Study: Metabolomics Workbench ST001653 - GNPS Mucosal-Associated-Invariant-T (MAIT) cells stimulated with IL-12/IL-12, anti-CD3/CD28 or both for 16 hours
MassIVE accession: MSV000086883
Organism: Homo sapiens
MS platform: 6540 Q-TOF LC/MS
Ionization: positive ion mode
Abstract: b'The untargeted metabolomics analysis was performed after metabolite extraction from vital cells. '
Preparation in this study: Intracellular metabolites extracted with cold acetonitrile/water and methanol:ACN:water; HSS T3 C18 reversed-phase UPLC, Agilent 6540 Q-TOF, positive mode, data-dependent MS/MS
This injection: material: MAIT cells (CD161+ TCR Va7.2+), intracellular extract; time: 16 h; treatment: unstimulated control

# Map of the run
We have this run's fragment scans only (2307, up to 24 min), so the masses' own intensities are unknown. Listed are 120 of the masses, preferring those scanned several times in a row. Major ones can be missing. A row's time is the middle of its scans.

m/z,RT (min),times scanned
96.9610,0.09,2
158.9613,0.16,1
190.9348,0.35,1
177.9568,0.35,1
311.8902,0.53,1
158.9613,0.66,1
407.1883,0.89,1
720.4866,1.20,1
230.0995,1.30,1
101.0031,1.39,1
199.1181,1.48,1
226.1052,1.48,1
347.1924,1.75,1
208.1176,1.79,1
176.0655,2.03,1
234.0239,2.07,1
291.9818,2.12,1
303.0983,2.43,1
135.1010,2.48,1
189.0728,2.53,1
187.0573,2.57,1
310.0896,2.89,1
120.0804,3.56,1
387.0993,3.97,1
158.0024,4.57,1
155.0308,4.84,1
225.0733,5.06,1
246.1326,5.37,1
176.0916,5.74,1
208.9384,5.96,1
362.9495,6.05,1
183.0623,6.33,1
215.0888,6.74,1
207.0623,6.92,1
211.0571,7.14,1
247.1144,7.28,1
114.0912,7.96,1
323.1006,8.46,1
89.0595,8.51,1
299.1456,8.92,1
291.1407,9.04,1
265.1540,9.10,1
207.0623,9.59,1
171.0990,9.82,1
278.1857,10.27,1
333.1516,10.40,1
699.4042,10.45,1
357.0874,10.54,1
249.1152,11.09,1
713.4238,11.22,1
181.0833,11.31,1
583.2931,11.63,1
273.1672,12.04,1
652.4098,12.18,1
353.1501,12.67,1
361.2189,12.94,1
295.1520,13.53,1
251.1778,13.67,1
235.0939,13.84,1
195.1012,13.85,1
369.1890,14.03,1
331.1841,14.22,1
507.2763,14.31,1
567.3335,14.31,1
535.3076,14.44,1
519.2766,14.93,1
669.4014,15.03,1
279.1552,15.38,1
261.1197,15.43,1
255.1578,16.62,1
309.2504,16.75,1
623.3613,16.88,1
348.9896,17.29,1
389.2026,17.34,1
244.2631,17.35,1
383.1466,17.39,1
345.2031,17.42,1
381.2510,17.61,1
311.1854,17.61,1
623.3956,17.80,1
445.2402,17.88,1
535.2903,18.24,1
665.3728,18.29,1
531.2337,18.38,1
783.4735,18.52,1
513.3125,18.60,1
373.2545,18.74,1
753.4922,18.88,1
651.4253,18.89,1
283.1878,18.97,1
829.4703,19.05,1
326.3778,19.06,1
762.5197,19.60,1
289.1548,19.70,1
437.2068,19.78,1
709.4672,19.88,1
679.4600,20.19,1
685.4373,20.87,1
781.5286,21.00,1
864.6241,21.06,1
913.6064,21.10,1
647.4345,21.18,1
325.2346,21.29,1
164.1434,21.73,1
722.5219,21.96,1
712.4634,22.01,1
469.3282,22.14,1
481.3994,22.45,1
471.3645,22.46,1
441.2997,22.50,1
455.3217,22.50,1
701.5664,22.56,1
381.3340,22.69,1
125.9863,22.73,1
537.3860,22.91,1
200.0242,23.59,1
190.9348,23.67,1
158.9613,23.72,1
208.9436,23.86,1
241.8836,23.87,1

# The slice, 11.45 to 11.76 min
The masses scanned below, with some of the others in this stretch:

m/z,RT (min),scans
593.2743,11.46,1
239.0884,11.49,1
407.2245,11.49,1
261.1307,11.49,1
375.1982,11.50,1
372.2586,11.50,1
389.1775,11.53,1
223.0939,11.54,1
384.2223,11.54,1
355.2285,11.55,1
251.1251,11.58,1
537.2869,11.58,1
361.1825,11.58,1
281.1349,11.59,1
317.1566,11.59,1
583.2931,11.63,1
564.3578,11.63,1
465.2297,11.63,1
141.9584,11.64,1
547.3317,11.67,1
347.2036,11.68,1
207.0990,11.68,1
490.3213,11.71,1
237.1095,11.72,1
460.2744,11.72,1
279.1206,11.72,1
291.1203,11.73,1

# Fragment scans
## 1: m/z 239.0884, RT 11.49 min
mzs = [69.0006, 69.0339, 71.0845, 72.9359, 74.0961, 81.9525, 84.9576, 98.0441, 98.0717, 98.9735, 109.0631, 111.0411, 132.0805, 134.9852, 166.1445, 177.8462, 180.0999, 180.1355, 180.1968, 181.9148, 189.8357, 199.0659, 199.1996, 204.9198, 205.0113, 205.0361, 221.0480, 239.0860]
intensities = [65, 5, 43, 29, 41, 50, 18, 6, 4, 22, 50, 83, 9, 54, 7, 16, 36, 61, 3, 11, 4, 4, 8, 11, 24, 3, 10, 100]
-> By mass alone: 132.0805 C9H10N+, 74.0961 C4H12N+, 71.0845 C5H11+, 69.0339 C4H5O+.

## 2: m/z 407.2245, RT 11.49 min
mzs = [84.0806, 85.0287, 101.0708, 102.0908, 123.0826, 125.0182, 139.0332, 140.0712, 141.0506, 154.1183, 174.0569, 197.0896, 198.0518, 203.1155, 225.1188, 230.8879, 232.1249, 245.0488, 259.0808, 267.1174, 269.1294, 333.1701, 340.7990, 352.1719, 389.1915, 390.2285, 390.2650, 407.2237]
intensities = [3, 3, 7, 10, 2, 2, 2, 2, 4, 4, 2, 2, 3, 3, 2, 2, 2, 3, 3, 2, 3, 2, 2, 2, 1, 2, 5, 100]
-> By mass alone: 140.0712 C7H10NO2+, 101.0708 C4H9N2O+, 85.0287 C4H5O2+, 84.0806 C5H10N+.

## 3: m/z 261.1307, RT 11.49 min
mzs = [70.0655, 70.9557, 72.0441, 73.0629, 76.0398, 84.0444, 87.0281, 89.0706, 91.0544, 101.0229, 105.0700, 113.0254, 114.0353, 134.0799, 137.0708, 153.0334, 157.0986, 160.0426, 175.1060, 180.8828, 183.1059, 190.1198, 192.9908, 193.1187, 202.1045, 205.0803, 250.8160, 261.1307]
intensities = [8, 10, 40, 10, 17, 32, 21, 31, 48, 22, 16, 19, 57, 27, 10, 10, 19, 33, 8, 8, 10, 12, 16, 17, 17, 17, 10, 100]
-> By mass alone: 137.0708 C7H9N2O+, 105.0700 C8H9+, 91.0544 C7H7+, 89.0706 C3H9N2O+, 84.0444 C4H6NO+, 76.0398 C2H6NO2+, 72.0441 C3H6NO+, 70.0655 C4H8N+.

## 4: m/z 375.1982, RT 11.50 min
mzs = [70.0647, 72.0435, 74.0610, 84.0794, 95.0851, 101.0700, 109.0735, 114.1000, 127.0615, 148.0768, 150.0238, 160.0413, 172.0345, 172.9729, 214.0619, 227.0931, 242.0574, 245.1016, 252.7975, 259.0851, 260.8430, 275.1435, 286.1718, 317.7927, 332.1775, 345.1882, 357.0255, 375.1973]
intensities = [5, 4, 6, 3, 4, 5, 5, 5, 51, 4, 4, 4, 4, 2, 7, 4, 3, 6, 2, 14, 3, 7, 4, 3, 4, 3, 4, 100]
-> By mass alone: 101.0700 C4H9N2O+, 95.0851 C7H11+, 72.0435 C3H6NO+, 70.0647 C4H8N+.

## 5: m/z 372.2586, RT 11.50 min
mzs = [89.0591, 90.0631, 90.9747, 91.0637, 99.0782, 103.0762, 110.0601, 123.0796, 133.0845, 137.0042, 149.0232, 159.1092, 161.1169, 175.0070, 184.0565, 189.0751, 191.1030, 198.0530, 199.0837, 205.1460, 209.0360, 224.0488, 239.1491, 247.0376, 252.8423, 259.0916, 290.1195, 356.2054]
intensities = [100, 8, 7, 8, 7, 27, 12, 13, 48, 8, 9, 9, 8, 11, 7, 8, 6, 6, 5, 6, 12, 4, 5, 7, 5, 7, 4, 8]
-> By mass alone: 110.0601 C6H8NO+, 89.0591 C4H9O2+.

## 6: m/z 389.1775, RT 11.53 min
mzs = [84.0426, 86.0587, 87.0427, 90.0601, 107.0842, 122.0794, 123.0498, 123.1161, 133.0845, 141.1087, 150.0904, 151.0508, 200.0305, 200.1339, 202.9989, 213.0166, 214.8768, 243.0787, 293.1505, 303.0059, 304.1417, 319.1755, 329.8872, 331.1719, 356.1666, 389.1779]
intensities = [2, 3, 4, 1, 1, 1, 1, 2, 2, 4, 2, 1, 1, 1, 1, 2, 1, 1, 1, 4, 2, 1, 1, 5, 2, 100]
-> Best ion formula, uncertain: C16H30NaO9+. Another ion of the same compound would help confirm this.

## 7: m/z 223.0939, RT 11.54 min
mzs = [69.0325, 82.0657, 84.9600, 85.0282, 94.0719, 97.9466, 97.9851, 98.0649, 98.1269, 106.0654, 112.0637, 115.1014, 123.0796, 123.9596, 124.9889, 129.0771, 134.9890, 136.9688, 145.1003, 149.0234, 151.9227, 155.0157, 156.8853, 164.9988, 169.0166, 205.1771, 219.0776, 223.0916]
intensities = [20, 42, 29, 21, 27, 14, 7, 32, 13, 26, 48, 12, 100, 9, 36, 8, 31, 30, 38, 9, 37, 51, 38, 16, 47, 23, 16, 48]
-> By mass alone: 145.1003 C11H13+, 106.0654 C7H8N+, 85.0282 C4H5O2+.

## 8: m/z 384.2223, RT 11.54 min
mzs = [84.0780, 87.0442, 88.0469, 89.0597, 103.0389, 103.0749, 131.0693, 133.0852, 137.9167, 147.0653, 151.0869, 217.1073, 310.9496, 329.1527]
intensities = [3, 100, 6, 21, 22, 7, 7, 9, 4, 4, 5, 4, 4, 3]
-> Best ion formula, uncertain: C16H34NO9+. (p = 0.71).
Structure candidates for C16H30O9 [M+NH4]+, most likely first:
  O=C(O)CCCOCCOCCOCCOCCOCCCC(=O)O (0.05)
  CC(=O)OCCOCCOCCOCCOCCOCCOC(C)=O (0.04)
  CC(=O)OCCOCCOCCOCCOCCOCCOCC=O (in silico) (0.03)
  other (0.88)
Annotated peaks:
  87.0442: C4H7O2+
  89.0597: C4H9O2+
  103.0389: C4H7O3+
  103.0749: C5H11O2+
  131.0693: C6H11O3+
  133.0852: C6H13O3+

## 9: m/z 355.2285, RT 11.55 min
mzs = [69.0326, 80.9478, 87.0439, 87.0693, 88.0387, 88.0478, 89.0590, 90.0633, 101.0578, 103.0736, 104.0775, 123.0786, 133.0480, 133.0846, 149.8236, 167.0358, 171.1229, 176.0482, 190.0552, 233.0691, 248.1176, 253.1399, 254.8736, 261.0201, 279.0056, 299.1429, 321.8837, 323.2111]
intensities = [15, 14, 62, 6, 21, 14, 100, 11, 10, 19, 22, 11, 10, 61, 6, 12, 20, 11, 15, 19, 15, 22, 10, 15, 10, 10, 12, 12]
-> By mass alone: 171.1229 C7H15N4O+, 89.0590 C4H9O2+, 88.0387 C3H6NO2+, 87.0439 C4H7O2+.

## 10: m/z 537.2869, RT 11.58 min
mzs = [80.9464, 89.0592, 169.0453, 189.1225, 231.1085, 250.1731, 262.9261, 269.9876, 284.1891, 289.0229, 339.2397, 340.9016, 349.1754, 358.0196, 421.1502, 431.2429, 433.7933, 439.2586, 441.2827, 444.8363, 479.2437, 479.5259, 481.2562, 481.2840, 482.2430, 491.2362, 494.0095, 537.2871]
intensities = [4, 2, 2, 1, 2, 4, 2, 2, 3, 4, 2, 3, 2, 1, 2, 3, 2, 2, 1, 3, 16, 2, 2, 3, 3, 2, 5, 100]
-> By mass alone: 89.0592 C4H9O2+.

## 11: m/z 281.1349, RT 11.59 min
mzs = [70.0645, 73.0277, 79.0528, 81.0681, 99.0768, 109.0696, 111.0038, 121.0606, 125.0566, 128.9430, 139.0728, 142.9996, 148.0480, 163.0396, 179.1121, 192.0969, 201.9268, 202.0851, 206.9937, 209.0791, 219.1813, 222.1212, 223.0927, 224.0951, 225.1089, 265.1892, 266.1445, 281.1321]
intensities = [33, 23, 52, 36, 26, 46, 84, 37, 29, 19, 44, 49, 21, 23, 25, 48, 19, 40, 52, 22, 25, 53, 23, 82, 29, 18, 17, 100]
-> By mass alone: 73.0277 C3H5O2+, 70.0645 C4H8N+.

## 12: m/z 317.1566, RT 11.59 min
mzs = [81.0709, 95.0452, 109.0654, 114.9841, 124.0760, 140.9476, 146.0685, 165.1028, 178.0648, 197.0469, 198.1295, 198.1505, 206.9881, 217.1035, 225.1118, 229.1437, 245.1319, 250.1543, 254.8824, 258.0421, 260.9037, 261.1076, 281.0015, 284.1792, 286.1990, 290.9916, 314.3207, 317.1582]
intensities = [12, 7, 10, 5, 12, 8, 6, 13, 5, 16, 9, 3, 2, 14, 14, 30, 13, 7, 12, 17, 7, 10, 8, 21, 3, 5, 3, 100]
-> By mass alone: 109.0654 C7H9O+.

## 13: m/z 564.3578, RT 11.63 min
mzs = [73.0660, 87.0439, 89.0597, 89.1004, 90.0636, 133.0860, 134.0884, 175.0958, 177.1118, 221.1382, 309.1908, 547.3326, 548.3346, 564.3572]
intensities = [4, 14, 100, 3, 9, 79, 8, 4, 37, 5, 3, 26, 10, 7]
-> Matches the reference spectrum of dodecaethylene glycol. Formula C24H50O13, ion [M+NH4]+, structure OCCOCCOCCOCCOCCOCCOCCOCCOCCOCCOCCOCCO. Regioisomers cannot be ruled out by MS2. Class: Organooxygen compounds.
Annotated peaks:
  87.0439: C4H7O2+
  89.0597: C4H9O2+
  133.0860: C6H13O3+
  175.0958: C8H15O4+
  177.1118: C8H17O4+
  221.1382: C10H21O5+
  309.1908: C14H29O7+
  547.3326: C24H51O13+
  564.3572: precursor

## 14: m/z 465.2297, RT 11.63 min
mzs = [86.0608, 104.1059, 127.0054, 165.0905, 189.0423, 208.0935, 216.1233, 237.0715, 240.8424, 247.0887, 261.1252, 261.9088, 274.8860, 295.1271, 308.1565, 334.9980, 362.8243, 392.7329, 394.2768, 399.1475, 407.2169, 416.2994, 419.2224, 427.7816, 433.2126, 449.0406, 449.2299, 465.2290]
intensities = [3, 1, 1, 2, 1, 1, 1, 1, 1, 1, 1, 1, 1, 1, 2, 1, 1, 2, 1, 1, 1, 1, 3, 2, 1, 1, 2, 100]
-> Best ion formula, uncertain: C19H38NaO11+. Another ion of the same compound would help confirm this.

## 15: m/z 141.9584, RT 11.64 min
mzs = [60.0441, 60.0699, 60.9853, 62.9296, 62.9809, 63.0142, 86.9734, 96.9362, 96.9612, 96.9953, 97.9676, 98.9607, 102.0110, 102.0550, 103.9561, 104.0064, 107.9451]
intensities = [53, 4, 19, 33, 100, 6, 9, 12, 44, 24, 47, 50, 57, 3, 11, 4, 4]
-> Likely inorganic or metal-containing ion. A better scan would help confirm this. (p = 0.78)

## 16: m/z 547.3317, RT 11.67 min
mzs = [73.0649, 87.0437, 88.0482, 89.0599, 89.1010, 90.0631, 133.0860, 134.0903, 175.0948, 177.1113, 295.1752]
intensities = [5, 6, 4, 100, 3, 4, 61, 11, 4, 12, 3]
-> Appears at about the same time as scan 13, and together they fit one molecule, C24H50O13, as [M+NH4]+ there and [M+H]+ here. Likely dodecaethylene glycol, OCCOCCOCCOCCOCCOCCOCCOCCOCCOCCOCCOCCO (C24H50O13, [M+H]+). (p = 0.82). Likely class: Organooxygen compounds.
Structure candidates for C24H50O13 [M+H]+, most likely first:
  dodecaethylene glycol, OCCOCCOCCOCCOCCOCCOCCOCCOCCOCCOCCOCCO (0.82)
  other (0.18)
Annotated peaks:
  73.0649: C4H9O+
  87.0437: C4H7O2+
  89.0599: C4H9O2+
  133.0860: C6H13O3+
  177.1113: C8H17O4+

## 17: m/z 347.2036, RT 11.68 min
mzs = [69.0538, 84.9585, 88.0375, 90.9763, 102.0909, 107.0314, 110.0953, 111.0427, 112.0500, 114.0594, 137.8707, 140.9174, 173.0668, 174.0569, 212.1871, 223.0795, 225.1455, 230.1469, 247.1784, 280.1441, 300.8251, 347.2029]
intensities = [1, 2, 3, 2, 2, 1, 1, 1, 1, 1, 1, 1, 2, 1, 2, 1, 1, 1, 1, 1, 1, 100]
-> By mass alone: 112.0500 C4H6N3O+, 110.0953 C7H12N+.

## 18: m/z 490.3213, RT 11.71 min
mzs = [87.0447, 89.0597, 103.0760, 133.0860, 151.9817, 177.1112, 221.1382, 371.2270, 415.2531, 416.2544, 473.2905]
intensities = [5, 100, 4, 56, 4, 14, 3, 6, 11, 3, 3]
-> Likely COCCOCCOCCOCCOCCOCCOCCOCCOCCOCCO (C21H44O11, [M+NH4]+). (p = 0.71). Likely class: Organooxygen compounds.
Structure candidates for C21H44O11 [M+NH4]+, most likely first:
  COCCOCCOCCOCCOCCOCCOCCOCCOCCOCCO (0.71)
  other (0.29)
Annotated peaks:
  87.0447: C4H7O2+
  89.0597: C4H9O2+
  133.0860: C6H13O3+
  177.1112: C8H17O4+
  371.2270: C16H35O9+
  415.2531: C18H39O10+

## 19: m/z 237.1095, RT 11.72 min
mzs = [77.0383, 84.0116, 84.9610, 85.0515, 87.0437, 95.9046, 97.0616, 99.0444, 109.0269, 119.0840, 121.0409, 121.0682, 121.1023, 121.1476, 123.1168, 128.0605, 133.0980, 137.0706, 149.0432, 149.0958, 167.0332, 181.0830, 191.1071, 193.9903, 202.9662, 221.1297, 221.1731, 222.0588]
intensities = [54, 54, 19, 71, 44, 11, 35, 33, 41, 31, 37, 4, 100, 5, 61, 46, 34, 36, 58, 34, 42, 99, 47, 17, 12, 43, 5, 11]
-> Best ion formula, uncertain: C11H18NaO4+. The call may need more than this one scan.

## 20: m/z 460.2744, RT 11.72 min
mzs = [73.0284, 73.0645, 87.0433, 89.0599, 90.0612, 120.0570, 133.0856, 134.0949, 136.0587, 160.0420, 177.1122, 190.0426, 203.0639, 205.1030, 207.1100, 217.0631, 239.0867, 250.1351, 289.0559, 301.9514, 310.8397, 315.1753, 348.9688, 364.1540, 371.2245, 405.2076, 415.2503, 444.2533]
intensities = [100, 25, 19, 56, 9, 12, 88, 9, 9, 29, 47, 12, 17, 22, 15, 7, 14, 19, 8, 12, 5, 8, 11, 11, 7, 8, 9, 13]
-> Best ion formula, uncertain: C19H42NO11+. (p = 0.58).
Structure candidates for C19H38O11 [M+NH4]+, most likely first:
  O=C(O)CCOCCOCCOCCOCCOCCOCCOCCOCCO (0.48)
  other (0.52)
Annotated peaks:
  73.0284: C3H5O2+
  73.0645: C4H9O+
  87.0433: C4H7O2+
  89.0599: C4H9O2+
  120.0570: C8H8O+•
  133.0856: C6H13O3+
  177.1122: C8H17O4+
  250.1351: C18H18O+•

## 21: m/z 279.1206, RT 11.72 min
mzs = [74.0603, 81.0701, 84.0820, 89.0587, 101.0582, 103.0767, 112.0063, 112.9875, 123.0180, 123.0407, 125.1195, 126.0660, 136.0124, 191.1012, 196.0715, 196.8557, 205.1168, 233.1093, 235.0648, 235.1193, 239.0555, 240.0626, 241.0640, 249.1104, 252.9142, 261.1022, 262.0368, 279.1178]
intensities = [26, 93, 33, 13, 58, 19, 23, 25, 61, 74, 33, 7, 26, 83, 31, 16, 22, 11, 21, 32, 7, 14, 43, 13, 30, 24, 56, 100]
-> Neutral losses: CH2O to 249.1104. By mass alone: 89.0587 C4H9O2+, 81.0701 C6H9+, 74.0603 C3H8NO+.

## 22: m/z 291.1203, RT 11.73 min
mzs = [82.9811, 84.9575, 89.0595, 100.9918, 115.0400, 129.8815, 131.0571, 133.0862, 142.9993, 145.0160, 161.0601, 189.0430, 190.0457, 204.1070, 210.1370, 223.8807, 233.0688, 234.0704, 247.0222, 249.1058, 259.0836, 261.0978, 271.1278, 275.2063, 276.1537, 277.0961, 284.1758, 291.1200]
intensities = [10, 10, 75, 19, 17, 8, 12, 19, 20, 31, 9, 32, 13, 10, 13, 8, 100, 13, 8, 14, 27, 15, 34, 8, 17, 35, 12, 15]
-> By mass alone: 133.0862 C6H13O3+, 89.0595 C4H9O2+.

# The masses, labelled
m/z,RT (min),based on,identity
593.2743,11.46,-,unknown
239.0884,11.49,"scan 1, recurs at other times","unknown (perhaps background, or a peak's tail)"
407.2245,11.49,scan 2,unknown
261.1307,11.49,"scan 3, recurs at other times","unknown (perhaps background, or a peak's tail)"
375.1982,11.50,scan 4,unknown
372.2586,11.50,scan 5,unknown
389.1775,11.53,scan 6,tentatively C16H30NaO9+
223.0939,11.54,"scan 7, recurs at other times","unknown (perhaps background, or a peak's tail)"
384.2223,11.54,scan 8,tentatively C16H34NO9+
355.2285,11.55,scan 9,unknown
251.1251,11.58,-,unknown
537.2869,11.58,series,"likely an ethoxylated polymer, in a series with steps of C2H4O"
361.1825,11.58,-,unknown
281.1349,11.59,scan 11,unknown
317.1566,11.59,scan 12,unknown
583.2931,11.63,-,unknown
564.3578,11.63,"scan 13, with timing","probably [M+NH4]+ of the molecule that gives 547.3317 (likely dodecaethylene glycol), usually a lab contaminant"
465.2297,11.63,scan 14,tentatively C19H38NaO11+
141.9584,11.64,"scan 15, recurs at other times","probably an inorganic or metal-containing ion (perhaps background, or a peak's tail)"
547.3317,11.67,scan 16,"likely dodecaethylene glycol, C24H50O13 [M+H]+, usually a lab contaminant"
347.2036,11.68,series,"likely an ethoxylated polymer, in a series with steps of C2H4O"
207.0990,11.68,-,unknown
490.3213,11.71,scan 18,"likely COCCOCCOCCOCCOCCOCCOCCOCCOCCOCCO, C21H44O11 [M+NH4]+, usually a lab contaminant"
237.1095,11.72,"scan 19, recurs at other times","tentatively C11H18NaO4+ (perhaps background, or a peak's tail)"
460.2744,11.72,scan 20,tentatively C19H42NO11+
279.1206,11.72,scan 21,unknown
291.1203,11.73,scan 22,unknown

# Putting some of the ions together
- At 11.67 min, 2 masses probably come from one molecule, likely dodecaethylene glycol (C24H50O13), usually a lab contaminant: 547.3317 [M+H]+ and 564.3578 [M+NH4]+.